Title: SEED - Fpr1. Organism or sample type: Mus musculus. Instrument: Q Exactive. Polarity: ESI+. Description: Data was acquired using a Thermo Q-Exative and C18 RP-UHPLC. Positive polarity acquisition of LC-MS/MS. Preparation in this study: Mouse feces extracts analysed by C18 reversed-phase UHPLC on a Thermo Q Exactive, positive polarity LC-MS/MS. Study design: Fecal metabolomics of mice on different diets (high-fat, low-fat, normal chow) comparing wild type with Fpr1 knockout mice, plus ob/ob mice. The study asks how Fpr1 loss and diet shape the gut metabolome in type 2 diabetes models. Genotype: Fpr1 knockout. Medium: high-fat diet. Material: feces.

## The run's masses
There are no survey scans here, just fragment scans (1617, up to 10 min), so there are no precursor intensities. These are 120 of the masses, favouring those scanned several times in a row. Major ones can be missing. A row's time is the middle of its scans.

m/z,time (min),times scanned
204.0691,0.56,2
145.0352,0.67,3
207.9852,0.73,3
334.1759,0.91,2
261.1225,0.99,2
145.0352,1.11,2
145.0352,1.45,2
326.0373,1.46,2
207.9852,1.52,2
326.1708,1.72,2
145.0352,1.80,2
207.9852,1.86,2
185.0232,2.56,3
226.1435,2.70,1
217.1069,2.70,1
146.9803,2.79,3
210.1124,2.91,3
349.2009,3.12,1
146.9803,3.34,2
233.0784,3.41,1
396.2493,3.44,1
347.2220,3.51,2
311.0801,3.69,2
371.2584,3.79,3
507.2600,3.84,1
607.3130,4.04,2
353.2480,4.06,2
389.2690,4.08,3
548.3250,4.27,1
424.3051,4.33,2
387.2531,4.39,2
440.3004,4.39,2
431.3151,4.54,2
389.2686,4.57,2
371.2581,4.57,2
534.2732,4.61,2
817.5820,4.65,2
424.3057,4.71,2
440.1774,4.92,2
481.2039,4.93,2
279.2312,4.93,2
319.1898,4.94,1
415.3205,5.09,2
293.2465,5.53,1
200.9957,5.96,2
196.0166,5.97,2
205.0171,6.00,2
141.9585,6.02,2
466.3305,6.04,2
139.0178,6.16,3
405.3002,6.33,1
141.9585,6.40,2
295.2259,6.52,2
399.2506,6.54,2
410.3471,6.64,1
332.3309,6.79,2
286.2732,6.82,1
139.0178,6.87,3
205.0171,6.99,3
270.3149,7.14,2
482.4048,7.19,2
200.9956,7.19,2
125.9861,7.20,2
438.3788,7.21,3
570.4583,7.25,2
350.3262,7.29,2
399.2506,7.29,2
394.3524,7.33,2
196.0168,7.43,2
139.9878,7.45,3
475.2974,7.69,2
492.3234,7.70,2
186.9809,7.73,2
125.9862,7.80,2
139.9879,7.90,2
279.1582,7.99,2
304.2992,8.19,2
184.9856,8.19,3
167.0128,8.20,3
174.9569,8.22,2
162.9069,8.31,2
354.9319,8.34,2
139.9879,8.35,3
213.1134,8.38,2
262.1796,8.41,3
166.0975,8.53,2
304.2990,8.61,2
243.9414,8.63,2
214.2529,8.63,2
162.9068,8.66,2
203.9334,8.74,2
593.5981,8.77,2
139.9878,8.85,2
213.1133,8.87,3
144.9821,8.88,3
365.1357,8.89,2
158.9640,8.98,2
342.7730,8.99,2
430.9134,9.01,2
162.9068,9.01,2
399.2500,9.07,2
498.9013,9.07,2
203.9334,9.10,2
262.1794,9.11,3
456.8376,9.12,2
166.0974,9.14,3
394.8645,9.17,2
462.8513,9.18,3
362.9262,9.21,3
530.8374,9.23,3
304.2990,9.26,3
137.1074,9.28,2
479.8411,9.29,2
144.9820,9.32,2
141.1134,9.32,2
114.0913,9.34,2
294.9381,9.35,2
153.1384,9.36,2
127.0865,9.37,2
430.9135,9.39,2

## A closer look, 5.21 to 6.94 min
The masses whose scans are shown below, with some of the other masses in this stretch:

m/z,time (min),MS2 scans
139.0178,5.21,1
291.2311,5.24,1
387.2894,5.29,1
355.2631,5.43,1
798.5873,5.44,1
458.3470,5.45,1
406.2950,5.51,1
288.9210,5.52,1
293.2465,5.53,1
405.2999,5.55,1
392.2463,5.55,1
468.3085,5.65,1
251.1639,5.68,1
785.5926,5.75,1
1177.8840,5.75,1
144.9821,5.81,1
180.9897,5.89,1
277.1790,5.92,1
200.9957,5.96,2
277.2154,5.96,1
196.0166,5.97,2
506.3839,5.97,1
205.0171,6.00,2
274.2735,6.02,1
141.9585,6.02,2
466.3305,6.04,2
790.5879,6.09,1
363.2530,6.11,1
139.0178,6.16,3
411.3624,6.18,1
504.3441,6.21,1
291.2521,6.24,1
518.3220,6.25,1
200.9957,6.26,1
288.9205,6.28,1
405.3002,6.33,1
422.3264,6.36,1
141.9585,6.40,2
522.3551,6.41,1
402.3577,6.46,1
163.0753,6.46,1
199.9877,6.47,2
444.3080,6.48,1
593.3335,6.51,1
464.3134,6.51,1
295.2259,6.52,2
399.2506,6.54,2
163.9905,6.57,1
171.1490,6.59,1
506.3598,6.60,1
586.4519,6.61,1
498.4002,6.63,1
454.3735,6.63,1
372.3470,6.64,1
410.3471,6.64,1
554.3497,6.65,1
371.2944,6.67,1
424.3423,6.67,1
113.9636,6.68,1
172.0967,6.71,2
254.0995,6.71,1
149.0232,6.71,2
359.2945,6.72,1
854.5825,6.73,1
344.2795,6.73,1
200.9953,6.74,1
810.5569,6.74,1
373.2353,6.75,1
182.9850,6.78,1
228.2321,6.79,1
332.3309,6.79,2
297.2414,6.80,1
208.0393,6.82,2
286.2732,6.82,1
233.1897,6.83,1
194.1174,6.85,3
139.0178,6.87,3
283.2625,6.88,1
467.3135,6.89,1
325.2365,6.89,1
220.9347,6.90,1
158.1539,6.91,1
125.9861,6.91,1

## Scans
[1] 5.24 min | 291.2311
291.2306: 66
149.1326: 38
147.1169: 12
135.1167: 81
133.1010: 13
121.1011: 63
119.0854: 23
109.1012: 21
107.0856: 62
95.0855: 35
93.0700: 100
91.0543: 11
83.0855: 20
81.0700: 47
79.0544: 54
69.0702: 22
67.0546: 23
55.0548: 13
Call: Ion formula C19H31O2+; adduct and structure open. Confidence 1.00. Class: Fatty Acyls.
Fragment ions:
- 55.0548 = C4H7+
- 67.0546 = C5H7+
- 69.0702 = C5H9+
- 79.0544 = C6H7+
- 81.0700 = C6H9+
- 83.0855 = C6H11+
- 91.0543 = C7H7+
- 93.0700 = C7H9+
- 95.0855 = C7H11+
- 107.0856 = C8H11+
- 109.1012 = C8H13+
- 119.0854 = C9H11+
- 121.1011 = C9H13+
- 133.1010 = C10H13+
- 135.1167 = C10H15+
- 147.1169 = C11H15+
- 149.1326 = C11H17+
- 291.2306 = C19H31O2+ (precursor)

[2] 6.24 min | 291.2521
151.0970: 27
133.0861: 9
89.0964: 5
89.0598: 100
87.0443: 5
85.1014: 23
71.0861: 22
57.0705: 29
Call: Likely 2-[2-(2-decoxyethoxy)ethoxy]ethanol, CCCCCCCCCCOCCOCCOCCO or a close isomer (C16H34O4, [M+H]+). Confidence 0.73.
Fragment ions:
- 57.0705 = C4H9+
- 71.0861 = C5H11+
- 85.1014 = C6H13+
- 87.0443 = C4H7O2+
- 89.0964 = C5H13O+
- 151.0970 = C6H15O4+

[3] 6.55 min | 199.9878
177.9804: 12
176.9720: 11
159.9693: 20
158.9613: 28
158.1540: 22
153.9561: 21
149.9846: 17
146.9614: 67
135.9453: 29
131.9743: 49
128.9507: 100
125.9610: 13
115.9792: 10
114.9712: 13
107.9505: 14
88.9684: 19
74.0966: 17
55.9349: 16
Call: Reads as inorganic or metal-containing ion. Confidence 0.80.

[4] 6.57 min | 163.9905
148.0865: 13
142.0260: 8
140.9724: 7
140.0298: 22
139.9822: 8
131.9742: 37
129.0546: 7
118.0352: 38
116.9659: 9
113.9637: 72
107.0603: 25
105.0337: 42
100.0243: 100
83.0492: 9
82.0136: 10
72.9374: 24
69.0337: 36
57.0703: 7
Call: Likely iron adduct ion: FeC5H6N3+. Confidence 0.88.

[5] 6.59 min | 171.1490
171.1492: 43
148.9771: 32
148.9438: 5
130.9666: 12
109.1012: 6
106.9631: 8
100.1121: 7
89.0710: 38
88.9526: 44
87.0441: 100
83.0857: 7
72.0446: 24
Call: C9H19N2O+; most likely C9H18N2O as [M+H]+. No structure assigned. Some main peaks are unassigned, so the spectrum may be mixed.

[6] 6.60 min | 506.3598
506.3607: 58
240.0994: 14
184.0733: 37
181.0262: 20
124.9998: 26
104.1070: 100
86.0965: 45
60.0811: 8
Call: Tentatively the lipid LPC O-18:2 (C26H52NO6P, [M+H]+). Confidence 0.50.
Fragment ions:
- 60.0811 = C3H10N+
- 86.0965 = C5H12N+
- 104.1070 = C5H14NO+
- 124.9998 = C2H6O4P+
- 181.0262 = C5H10O5P+
- 184.0733 = C5H15NO4P+
- 240.0994 = C8H19NO5P+
- 506.3607 = C26H53NO6P+ (precursor)

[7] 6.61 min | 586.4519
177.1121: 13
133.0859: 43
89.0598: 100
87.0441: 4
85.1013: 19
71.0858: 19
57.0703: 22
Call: [M+NH4]+ of C29H60O10; a weak lead is CCCCCCCCCCCOCCOCCOCCOCCOCCOCCOCCOCCOCCO or something close to it. Confidence 0.53.
Fragment ions:
- 57.0703 = C4H9+
- 71.0858 = C5H11+
- 85.1013 = C6H13+
- 87.0441 = C4H7O2+
- 89.0598 = C4H9O2+
- 133.0859 = C6H13O3+
- 177.1121 = C8H17O4+

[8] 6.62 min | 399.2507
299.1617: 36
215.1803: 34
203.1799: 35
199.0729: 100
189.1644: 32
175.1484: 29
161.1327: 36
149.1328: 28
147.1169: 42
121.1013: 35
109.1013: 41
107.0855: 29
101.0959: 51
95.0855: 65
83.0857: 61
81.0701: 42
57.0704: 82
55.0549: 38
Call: Tentatively Tri(butoxyethyl)phosphate, CCCCOCCOP(=O)(OCCOCCCC)OCCOCCCC (C18H39O7P, [M+H]+). Confidence 0.66.
Fragment ions:
- 55.0549 = C4H7+
- 57.0704 = C4H9+
- 81.0701 = C6H9+
- 83.0857 = C6H11+
- 95.0855 = C7H11+
- 101.0959 = C6H13O+
- 107.0855 = C8H11+
- 109.1013 = C8H13+
- 121.1013 = C9H13+
- 147.1169 = C11H15+
- 149.1328 = C11H17+
- 161.1327 = C12H17+
- 175.1484 = C13H19+
- 189.1644 = C14H21+
- 199.0729 = C6H16O5P+
- 203.1799 = C15H23+
- 215.1803 = C16H23+
- 299.1617 = C12H28O6P+
Possible structures for C18H39O7P [M+H]+ (probability):
- Tri(butoxyethyl)phosphate, CCCCOCCOP(=O)(OCCOCCCC)OCCOCCCC, p=66%
- tris[2-(2-methylpropoxy)ethyl] phosphate, CC(C)COCCOP(=O)(OCCOCC(C)C)OCCOCC(C)C, p=3%
- tris(2-butan-2-yloxyethyl) phosphate, CCC(C)OCCOP(=O)(OCCOC(C)CC)OCCOC(C)CC, p=3%
- other, p=28%

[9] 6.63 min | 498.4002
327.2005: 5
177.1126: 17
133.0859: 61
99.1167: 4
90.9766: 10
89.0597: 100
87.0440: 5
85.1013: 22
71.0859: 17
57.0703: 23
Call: [M+NH4]+ of C25H52O8; a weak lead is CCCCCCCCCCCOCCOCCOCCOCCOCCOCCOCCO or something close to it. Confidence 0.69. Class: Organooxygen compounds.
Fragment ions:
- 57.0703 = C4H9+
- 71.0859 = C5H11+
- 85.1013 = C6H13+
- 87.0440 = C4H7O2+
- 89.0597 = C4H9O2+
- 99.1167 = C7H15+
- 133.0859 = C6H13O3+
- 177.1126 = C8H17O4+
- 327.2005 = C14H31O8+

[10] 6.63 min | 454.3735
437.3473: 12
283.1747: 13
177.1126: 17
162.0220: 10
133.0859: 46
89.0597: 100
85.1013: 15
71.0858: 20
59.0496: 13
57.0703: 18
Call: [M+NH4]+ of C23H48O7; a weak lead is CCCCCCCCCCCOCCOCCOCCOCCOCCOCCO or something close to it. Confidence 0.66. Class: Organooxygen compounds.
Fragment ions:
- 57.0703 = C4H9+
- 59.0496 = C3H7O+
- 71.0858 = C5H11+
- 85.1013 = C6H13+
- 89.0597 = C4H9O2+
- 133.0859 = C6H13O3+
- 177.1126 = C8H17O4+
- 283.1747 = C12H27O7+
- 437.3473 = C23H49O7+

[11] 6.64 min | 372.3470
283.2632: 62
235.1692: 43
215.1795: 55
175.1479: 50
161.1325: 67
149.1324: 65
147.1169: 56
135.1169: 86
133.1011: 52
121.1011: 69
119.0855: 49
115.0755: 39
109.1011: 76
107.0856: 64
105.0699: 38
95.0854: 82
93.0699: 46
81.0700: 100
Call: Best ion formula, uncertain: C22H46NO3+. Confidence 0.53.
Fragment ions:
- 81.0700 = C6H9+
- 93.0699 = C7H9+
- 95.0854 = C7H11+
- 105.0699 = C8H9+
- 107.0856 = C8H11+
- 109.1011 = C8H13+
- 115.0755 = C6H11O2+
- 119.0855 = C9H11+
- 121.1011 = C9H13+
- 133.1011 = C10H13+
- 135.1169 = C10H15+
- 147.1169 = C11H15+
- 149.1324 = C11H17+
- 161.1325 = C12H17+
- 175.1479 = C13H19+
- 283.2632 = C18H35O2+

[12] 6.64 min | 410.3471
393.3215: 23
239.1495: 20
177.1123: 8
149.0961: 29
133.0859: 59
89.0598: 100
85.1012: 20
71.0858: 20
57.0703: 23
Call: [M+NH4]+ of C21H44O6; a weak lead is 2-[2-[2-[2-(2-undecoxyethoxy)ethoxy]ethoxy]ethoxy]ethanol, CCCCCCCCCCCOCCOCCOCCOCCOCCO or something close to it. Confidence 0.64.
Fragment ions:
- 57.0703 = C4H9+
- 71.0858 = C5H11+
- 85.1012 = C6H13+
- 149.0961 = C10H13O+
- 239.1495 = C10H23O6+
- 393.3215 = C21H45O6+

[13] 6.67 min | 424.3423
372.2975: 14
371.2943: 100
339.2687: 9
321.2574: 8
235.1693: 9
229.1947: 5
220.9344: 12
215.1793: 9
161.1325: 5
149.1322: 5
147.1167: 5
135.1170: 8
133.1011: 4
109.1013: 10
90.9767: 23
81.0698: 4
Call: Likely Methyl Deoxycholate, COC(=O)CCC(C)C1CCC2C3CCC4CC(O)CCC4(C)C3CC(O)C12C or a close isomer (C25H42O4, [M+NH4]+). Confidence 0.85.
Fragment ions:
- 81.0698 = C6H9+
- 109.1013 = C8H13+
- 133.1011 = C10H13+
- 135.1170 = C10H15+
- 147.1167 = C11H15+
- 149.1322 = C11H17+
- 161.1325 = C12H17+
- 215.1793 = C16H23+
- 229.1947 = C17H25+
- 235.1693 = C15H23O2+
- 321.2574 = C24H33+
- 339.2687 = C24H35O+
- 371.2943 = C25H39O2+
Possible structures for C25H42O4 [M+NH4]+ (probability):
- Methyl Deoxycholate, COC(=O)CCC(C)C1CCC2C3CCC4CC(O)CCC4(C)C3CC(O)C12C, p=37%
- COC(=O)CCC(C)C1CCC2C3C(O)CC4CC(O)CCC4(C)C3CCC12C, p=8%
- COC(=O)CCC(C)C1CCC2C3CC(O)C4CC(O)CCC4(C)C3CCC12C, p=4%
- COC(=O)CCC(C)C1CCC2C3CCC4CC(O)CCC4(C)C3C(O)CC12C, p=3%
- other, p=48%

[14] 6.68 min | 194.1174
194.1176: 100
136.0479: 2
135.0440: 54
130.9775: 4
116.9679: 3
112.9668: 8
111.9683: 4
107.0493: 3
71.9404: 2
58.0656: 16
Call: Ion formula C11H16NO2+; adduct and structure open. This scan alone may not settle the call. Confidence 0.97.
Fragment ions:
- 58.0656 = C3H8N+
- 107.0493 = C7H7O+
- 135.0440 = C8H7O2+
- 194.1176 = C11H16NO2+ (precursor)
Possible structures for C11H16NO2 [M]+ (probability):
- (4-carboxyphenyl)methyl-trimethylazanium, C[N+](C)(C)Cc1ccc(C(=O)O)cc1, p=47%
- other, p=53%

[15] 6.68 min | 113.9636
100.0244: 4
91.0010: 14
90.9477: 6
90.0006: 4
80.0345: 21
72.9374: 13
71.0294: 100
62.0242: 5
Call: Likely iron adduct ion: FeC2H4NO+. This scan alone may not settle the call. Confidence 0.94.

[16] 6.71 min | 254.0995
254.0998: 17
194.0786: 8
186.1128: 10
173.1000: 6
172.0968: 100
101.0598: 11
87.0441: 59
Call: Tentatively 2-[acetyl(2-acetyloxyethyl)amino]ethyl acetate, CC(=O)OCCN(CCOC(C)=O)C(C)=O (C10H17NO5, [M+Na]+). Confidence 0.65.
Fragment ions:
- 87.0441 = C4H7O2+
- 101.0598 = C5H9O2+
- 172.0968 = C8H14NO3+
- 186.1128 = C9H16NO3+
- 194.0786 = C8H13NNaO3+
- 254.0998 = C10H17NNaO5+ (precursor)
Possible structures for C10H17NO5 [M+Na]+ (probability):
- 2-[acetyl(2-acetyloxyethyl)amino]ethyl acetate, CC(=O)OCCN(CCOC(C)=O)C(C)=O, p=65%
- other, p=35%

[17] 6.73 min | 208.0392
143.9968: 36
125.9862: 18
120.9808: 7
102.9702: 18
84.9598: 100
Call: Likely calcium adduct ion: CaC7H10N3O2+. Confidence 0.80.

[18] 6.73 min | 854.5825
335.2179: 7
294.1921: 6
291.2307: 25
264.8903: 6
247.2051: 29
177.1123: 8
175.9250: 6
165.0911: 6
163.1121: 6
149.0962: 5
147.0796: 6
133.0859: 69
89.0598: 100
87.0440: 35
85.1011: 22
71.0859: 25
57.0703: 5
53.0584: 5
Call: [M+NH4]+ of C43H80O15; a weak lead is CCCCCCCCCc1ccc(OCCOCCOCCOCCOCCOCCOCCOCCOCCOCCOCCOCCOCCOCCO)cc1 or something close to it. Confidence 0.52.
Fragment ions:
- 57.0703 = C4H9+
- 71.0859 = C5H11+
- 85.1011 = C6H13+
- 87.0440 = C4H7O2+
- 89.0598 = C4H9O2+
- 133.0859 = C6H13O3+
- 147.0796 = C10H11O+
- 149.0962 = C10H13O+
- 163.1121 = C11H15O+
- 165.0911 = C10H13O2+
- 177.1123 = C8H17O4+
- 247.2051 = C17H27O+
- 294.1921 = C13H28NO6+
Possible structures for C43H80O15 [M+NH4]+ (probability):
- CCCCCCCCCc1ccc(OCCOCCOCCOCCOCCOCCOCCOCCOCCOCCOCCOCCOCCOCCO)cc1, p=33%
- CCC(C)CCC(CC)c1ccc(OCCOCCOCCOCCOCCOCCOCCOCCOCCOCCOCCOCCOCCOCCO)cc1, p=6%
- CCCCCCC(C)(C)c1ccc(OCCOCCOCCOCCOCCOCCOCCOCCOCCOCCOCCOCCOCCOCCO)cc1, p=4%
- other, p=57%

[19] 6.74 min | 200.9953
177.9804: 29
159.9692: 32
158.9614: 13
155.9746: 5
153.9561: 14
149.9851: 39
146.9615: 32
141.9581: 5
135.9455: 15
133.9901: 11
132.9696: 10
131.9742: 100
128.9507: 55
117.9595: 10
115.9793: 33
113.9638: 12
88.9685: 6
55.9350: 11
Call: Reads as inorganic or metal-containing ion. Confidence 0.80.

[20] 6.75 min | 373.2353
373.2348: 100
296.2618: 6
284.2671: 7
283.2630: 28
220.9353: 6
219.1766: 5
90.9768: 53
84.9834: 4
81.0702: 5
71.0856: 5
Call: Fragments with one fitting formula: 81.0702 C6H9+, 71.0856 C5H11+.

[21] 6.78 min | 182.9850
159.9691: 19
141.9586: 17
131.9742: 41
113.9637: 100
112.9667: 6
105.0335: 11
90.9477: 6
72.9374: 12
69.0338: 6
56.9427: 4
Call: Reads as inorganic or metal-containing ion. Confidence 0.80.

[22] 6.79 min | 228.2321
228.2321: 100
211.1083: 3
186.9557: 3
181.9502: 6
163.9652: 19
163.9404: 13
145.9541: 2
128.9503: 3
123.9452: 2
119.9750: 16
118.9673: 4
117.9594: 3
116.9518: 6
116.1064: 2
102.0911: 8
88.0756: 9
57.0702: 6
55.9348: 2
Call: Ion formula C14H30NO+; adduct and structure open.

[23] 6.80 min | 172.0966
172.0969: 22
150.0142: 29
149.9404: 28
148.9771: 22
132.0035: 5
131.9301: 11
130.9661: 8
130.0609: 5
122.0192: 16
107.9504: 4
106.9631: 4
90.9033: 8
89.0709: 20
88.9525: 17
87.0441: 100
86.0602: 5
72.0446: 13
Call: Best ion formula, uncertain: C8H14NO3+.

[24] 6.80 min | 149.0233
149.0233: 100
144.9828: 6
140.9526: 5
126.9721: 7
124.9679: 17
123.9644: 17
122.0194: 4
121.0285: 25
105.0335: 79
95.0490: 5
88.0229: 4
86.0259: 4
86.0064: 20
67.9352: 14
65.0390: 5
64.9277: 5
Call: Best ion formula, uncertain: C8H5O3+. Confidence 0.64.
Fragment ions:
- 65.0390 = C5H5+
- 105.0335 = C7H5O+
- 121.0285 = C7H5O2+
- 149.0233 = C8H5O3+ (precursor)

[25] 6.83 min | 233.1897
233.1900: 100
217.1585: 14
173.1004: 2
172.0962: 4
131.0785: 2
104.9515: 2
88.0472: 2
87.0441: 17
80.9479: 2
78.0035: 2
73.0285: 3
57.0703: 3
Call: Ion formula C16H25O+; adduct and structure open. This scan alone may not settle the call.

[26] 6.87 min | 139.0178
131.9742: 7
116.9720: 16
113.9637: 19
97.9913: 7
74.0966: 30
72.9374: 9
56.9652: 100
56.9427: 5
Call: Reads as inorganic or metal-containing ion. Confidence 0.80.

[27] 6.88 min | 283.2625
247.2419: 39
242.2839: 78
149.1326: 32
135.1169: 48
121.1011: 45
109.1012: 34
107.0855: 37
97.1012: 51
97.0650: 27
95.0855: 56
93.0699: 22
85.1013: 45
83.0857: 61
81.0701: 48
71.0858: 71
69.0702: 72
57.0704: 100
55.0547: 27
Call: Ion formula C18H35O2+; adduct and structure open. Confidence 1.00.
Fragment ions:
- 55.0547 = C4H7+
- 57.0704 = C4H9+
- 69.0702 = C5H9+
- 71.0858 = C5H11+
- 81.0701 = C6H9+
- 83.0857 = C6H11+
- 85.1013 = C6H13+
- 93.0699 = C7H9+
- 95.0855 = C7H11+
- 97.0650 = C6H9O+
- 97.1012 = C7H13+
- 107.0855 = C8H11+
- 109.1012 = C8H13+
- 121.1011 = C9H13+
- 135.1169 = C10H15+
- 149.1326 = C11H17+
- 247.2419 = C18H31+

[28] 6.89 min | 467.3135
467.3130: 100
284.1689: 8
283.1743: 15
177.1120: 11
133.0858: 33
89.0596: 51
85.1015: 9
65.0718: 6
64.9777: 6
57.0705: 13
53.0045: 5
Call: C28H44NaO4+; most likely C28H44O4 as [M+Na]+. No structure assigned. Another ion of the same compound would help confirm this. Confidence 0.79.
Fragment ions:
- 57.0705 = C4H9+
- 85.1015 = C6H13+
- 467.3130 = C28H44NaO4+ (precursor)

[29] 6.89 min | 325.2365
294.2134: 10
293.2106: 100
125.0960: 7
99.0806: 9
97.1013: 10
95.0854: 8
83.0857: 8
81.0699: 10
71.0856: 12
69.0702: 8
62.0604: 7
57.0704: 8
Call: Tentatively the lipid FA 18:3;O2 methyl ester (C19H32O4, [M+H]+). Confidence 0.63.
Fragment ions:
- 57.0704 = C4H9+
- 69.0702 = C5H9+
- 71.0856 = C5H11+
- 81.0699 = C6H9+
- 83.0857 = C6H11+
- 95.0854 = C7H11+
- 97.1013 = C7H13+
- 99.0806 = C6H11O+
- 125.0960 = C8H13O+
- 293.2106 = C18H29O3+

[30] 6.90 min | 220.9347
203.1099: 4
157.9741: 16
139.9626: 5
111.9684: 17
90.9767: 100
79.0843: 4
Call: Reads as inorganic or metal-containing ion. Confidence 0.80.

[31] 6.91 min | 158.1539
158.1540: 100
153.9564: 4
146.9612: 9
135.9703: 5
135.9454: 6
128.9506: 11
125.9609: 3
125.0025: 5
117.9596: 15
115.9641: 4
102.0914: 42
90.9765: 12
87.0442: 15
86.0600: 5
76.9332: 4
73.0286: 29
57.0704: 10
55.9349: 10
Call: C9H20NO+; most likely C9H19NO as [M+H]+. No structure assigned.

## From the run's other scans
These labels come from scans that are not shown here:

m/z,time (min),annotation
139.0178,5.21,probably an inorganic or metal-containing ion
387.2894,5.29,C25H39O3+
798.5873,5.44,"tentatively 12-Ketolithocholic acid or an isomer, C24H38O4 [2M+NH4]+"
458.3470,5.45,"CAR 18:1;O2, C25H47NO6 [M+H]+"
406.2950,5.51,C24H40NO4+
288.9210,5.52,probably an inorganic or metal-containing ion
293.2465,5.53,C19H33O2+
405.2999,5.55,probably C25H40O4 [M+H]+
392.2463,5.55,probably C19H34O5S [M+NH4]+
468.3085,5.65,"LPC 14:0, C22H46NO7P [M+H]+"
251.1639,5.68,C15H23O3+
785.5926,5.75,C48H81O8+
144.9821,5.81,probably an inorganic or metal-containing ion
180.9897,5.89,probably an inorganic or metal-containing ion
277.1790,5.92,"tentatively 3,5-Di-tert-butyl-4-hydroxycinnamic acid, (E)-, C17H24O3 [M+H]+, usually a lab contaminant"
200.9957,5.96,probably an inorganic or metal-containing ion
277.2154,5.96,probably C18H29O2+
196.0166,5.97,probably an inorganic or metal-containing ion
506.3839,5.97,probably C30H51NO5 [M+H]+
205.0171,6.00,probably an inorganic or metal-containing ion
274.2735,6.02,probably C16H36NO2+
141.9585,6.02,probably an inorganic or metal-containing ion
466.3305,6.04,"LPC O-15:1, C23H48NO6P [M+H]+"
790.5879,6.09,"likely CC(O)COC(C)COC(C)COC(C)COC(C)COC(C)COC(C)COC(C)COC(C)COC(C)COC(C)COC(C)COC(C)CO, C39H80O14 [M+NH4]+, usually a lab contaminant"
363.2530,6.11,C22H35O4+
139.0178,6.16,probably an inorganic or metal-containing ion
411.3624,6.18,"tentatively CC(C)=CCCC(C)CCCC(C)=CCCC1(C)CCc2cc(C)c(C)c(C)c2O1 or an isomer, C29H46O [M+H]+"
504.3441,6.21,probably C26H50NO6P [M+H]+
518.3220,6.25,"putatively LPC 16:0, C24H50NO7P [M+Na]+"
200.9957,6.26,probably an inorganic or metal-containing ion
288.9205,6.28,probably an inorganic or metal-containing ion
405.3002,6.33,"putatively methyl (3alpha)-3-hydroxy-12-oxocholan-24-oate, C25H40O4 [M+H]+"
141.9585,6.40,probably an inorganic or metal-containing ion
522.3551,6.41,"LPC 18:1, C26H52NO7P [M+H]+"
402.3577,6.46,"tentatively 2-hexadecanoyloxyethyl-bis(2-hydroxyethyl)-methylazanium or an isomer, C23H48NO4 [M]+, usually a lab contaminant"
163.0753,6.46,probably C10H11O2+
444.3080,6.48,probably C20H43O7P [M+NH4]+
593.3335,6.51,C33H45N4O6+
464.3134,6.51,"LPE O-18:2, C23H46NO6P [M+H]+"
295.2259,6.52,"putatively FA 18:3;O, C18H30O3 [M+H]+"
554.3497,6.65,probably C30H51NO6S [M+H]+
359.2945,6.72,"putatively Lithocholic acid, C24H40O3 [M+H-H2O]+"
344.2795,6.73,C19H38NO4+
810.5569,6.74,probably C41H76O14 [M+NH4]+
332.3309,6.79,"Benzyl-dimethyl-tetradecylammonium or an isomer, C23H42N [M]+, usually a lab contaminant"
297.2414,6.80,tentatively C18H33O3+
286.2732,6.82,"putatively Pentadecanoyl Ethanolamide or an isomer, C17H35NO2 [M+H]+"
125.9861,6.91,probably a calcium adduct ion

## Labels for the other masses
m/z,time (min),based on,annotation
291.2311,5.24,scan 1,C19H31O2+
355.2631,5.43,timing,probably [M+H-2H2O]+ of the molecule that gives 798.5873 (tentatively 12-Ketolithocholic acid or an isomer)
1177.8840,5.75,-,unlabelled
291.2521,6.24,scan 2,"likely 2-[2-(2-decoxyethoxy)ethoxy]ethanol or an isomer, C16H34O4 [M+H]+, usually a lab contaminant"
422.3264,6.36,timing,probably [M+NH4]+ of the molecule that gives 405.3002 (C25H40O4)
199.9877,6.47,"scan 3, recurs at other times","probably an inorganic or metal-containing ion (perhaps background, or a peak's tail)"
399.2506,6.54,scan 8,"tentatively Tri(butoxyethyl)phosphate, C18H39O7P [M+H]+, usually a lab contaminant"
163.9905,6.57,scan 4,probably an iron adduct ion
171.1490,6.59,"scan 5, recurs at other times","probably C9H18N2O [M+H]+ (the spectrum may be mixed) (perhaps background, or a peak's tail)"
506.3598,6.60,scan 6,"tentatively LPC O-18:2, C26H52NO6P [M+H]+"
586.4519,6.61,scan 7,"tentatively CCCCCCCCCCCOCCOCCOCCOCCOCCOCCOCCOCCOCCO or an isomer, C29H60O10 [M+NH4]+, usually a lab contaminant"
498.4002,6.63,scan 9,"tentatively CCCCCCCCCCCOCCOCCOCCOCCOCCOCCOCCO or an isomer, C25H52O8 [M+NH4]+, usually a lab contaminant"
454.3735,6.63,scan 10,"tentatively CCCCCCCCCCCOCCOCCOCCOCCOCCOCCO or an isomer, C23H48O7 [M+NH4]+, usually a lab contaminant"
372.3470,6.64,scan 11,tentatively C22H46NO3+
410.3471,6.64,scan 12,"tentatively 2-[2-[2-[2-(2-undecoxyethoxy)ethoxy]ethoxy]ethoxy]ethanol or an isomer, C21H44O6 [M+NH4]+, usually a lab contaminant"
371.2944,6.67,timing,probably [M+H-2H2O]+ of the molecule that gives 424.3423 (likely Methyl Deoxycholate or an isomer)
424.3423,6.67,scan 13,"likely Methyl Deoxycholate or an isomer, C25H42O4 [M+NH4]+"
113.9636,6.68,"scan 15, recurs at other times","probably an iron adduct ion (perhaps background, or a peak's tail)"
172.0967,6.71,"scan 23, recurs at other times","tentatively C8H14NO3+ (perhaps background, or a peak's tail)"
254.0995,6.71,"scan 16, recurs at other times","tentatively 2-[acetyl(2-acetyloxyethyl)amino]ethyl acetate, C10H17NO5 [M+Na]+, usually a lab contaminant (perhaps background, or a peak's tail)"
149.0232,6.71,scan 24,tentatively C8H5O3+
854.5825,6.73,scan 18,"tentatively CCCCCCCCCc1ccc(OCCOCCOCCOCCOCCOCCOCCOCCOCCOCCOCCOCCOCCOCCO)cc1 or an isomer, C43H80O15 [M+NH4]+, usually a lab contaminant"
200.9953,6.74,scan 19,probably an inorganic or metal-containing ion
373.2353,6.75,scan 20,unlabelled
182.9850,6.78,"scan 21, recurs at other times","probably an inorganic or metal-containing ion (perhaps background, or a peak's tail)"
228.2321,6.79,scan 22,probably C14H30NO+
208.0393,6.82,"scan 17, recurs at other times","probably a calcium adduct ion (perhaps background, or a peak's tail)"
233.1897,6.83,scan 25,probably C16H25O+
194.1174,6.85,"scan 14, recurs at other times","probably C11H16NO2+ (perhaps background, or a peak's tail)"
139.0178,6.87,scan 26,probably an inorganic or metal-containing ion
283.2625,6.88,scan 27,C18H35O2+
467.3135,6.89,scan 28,probably C28H44O4 [M+Na]+
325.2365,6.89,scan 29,"tentatively FA 18:3;O2 methyl ester, C19H32O4 [M+H]+"
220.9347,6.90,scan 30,probably an inorganic or metal-containing ion
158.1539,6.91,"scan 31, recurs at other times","probably C9H19NO [M+H]+ (perhaps background, or a peak's tail)"

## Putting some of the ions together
- At 5.44 min, 2 masses probably come from one molecule, tentatively 12-Ketolithocholic acid or an isomer (C24H38O4): 798.5873 [2M+NH4]+ and 355.2631 [M+H-2H2O]+.
- At 6.33 min, 2 masses probably come from one molecule, putatively methyl (3alpha)-3-hydroxy-12-oxocholan-24-oate (C25H40O4): 405.3002 [M+H]+ and 422.3264 [M+NH4]+.
- At 6.67 min, 2 masses probably come from one molecule, likely Methyl Deoxycholate or an isomer (C25H42O4): 424.3423 [M+NH4]+ and 371.2944 [M+H-2H2O]+.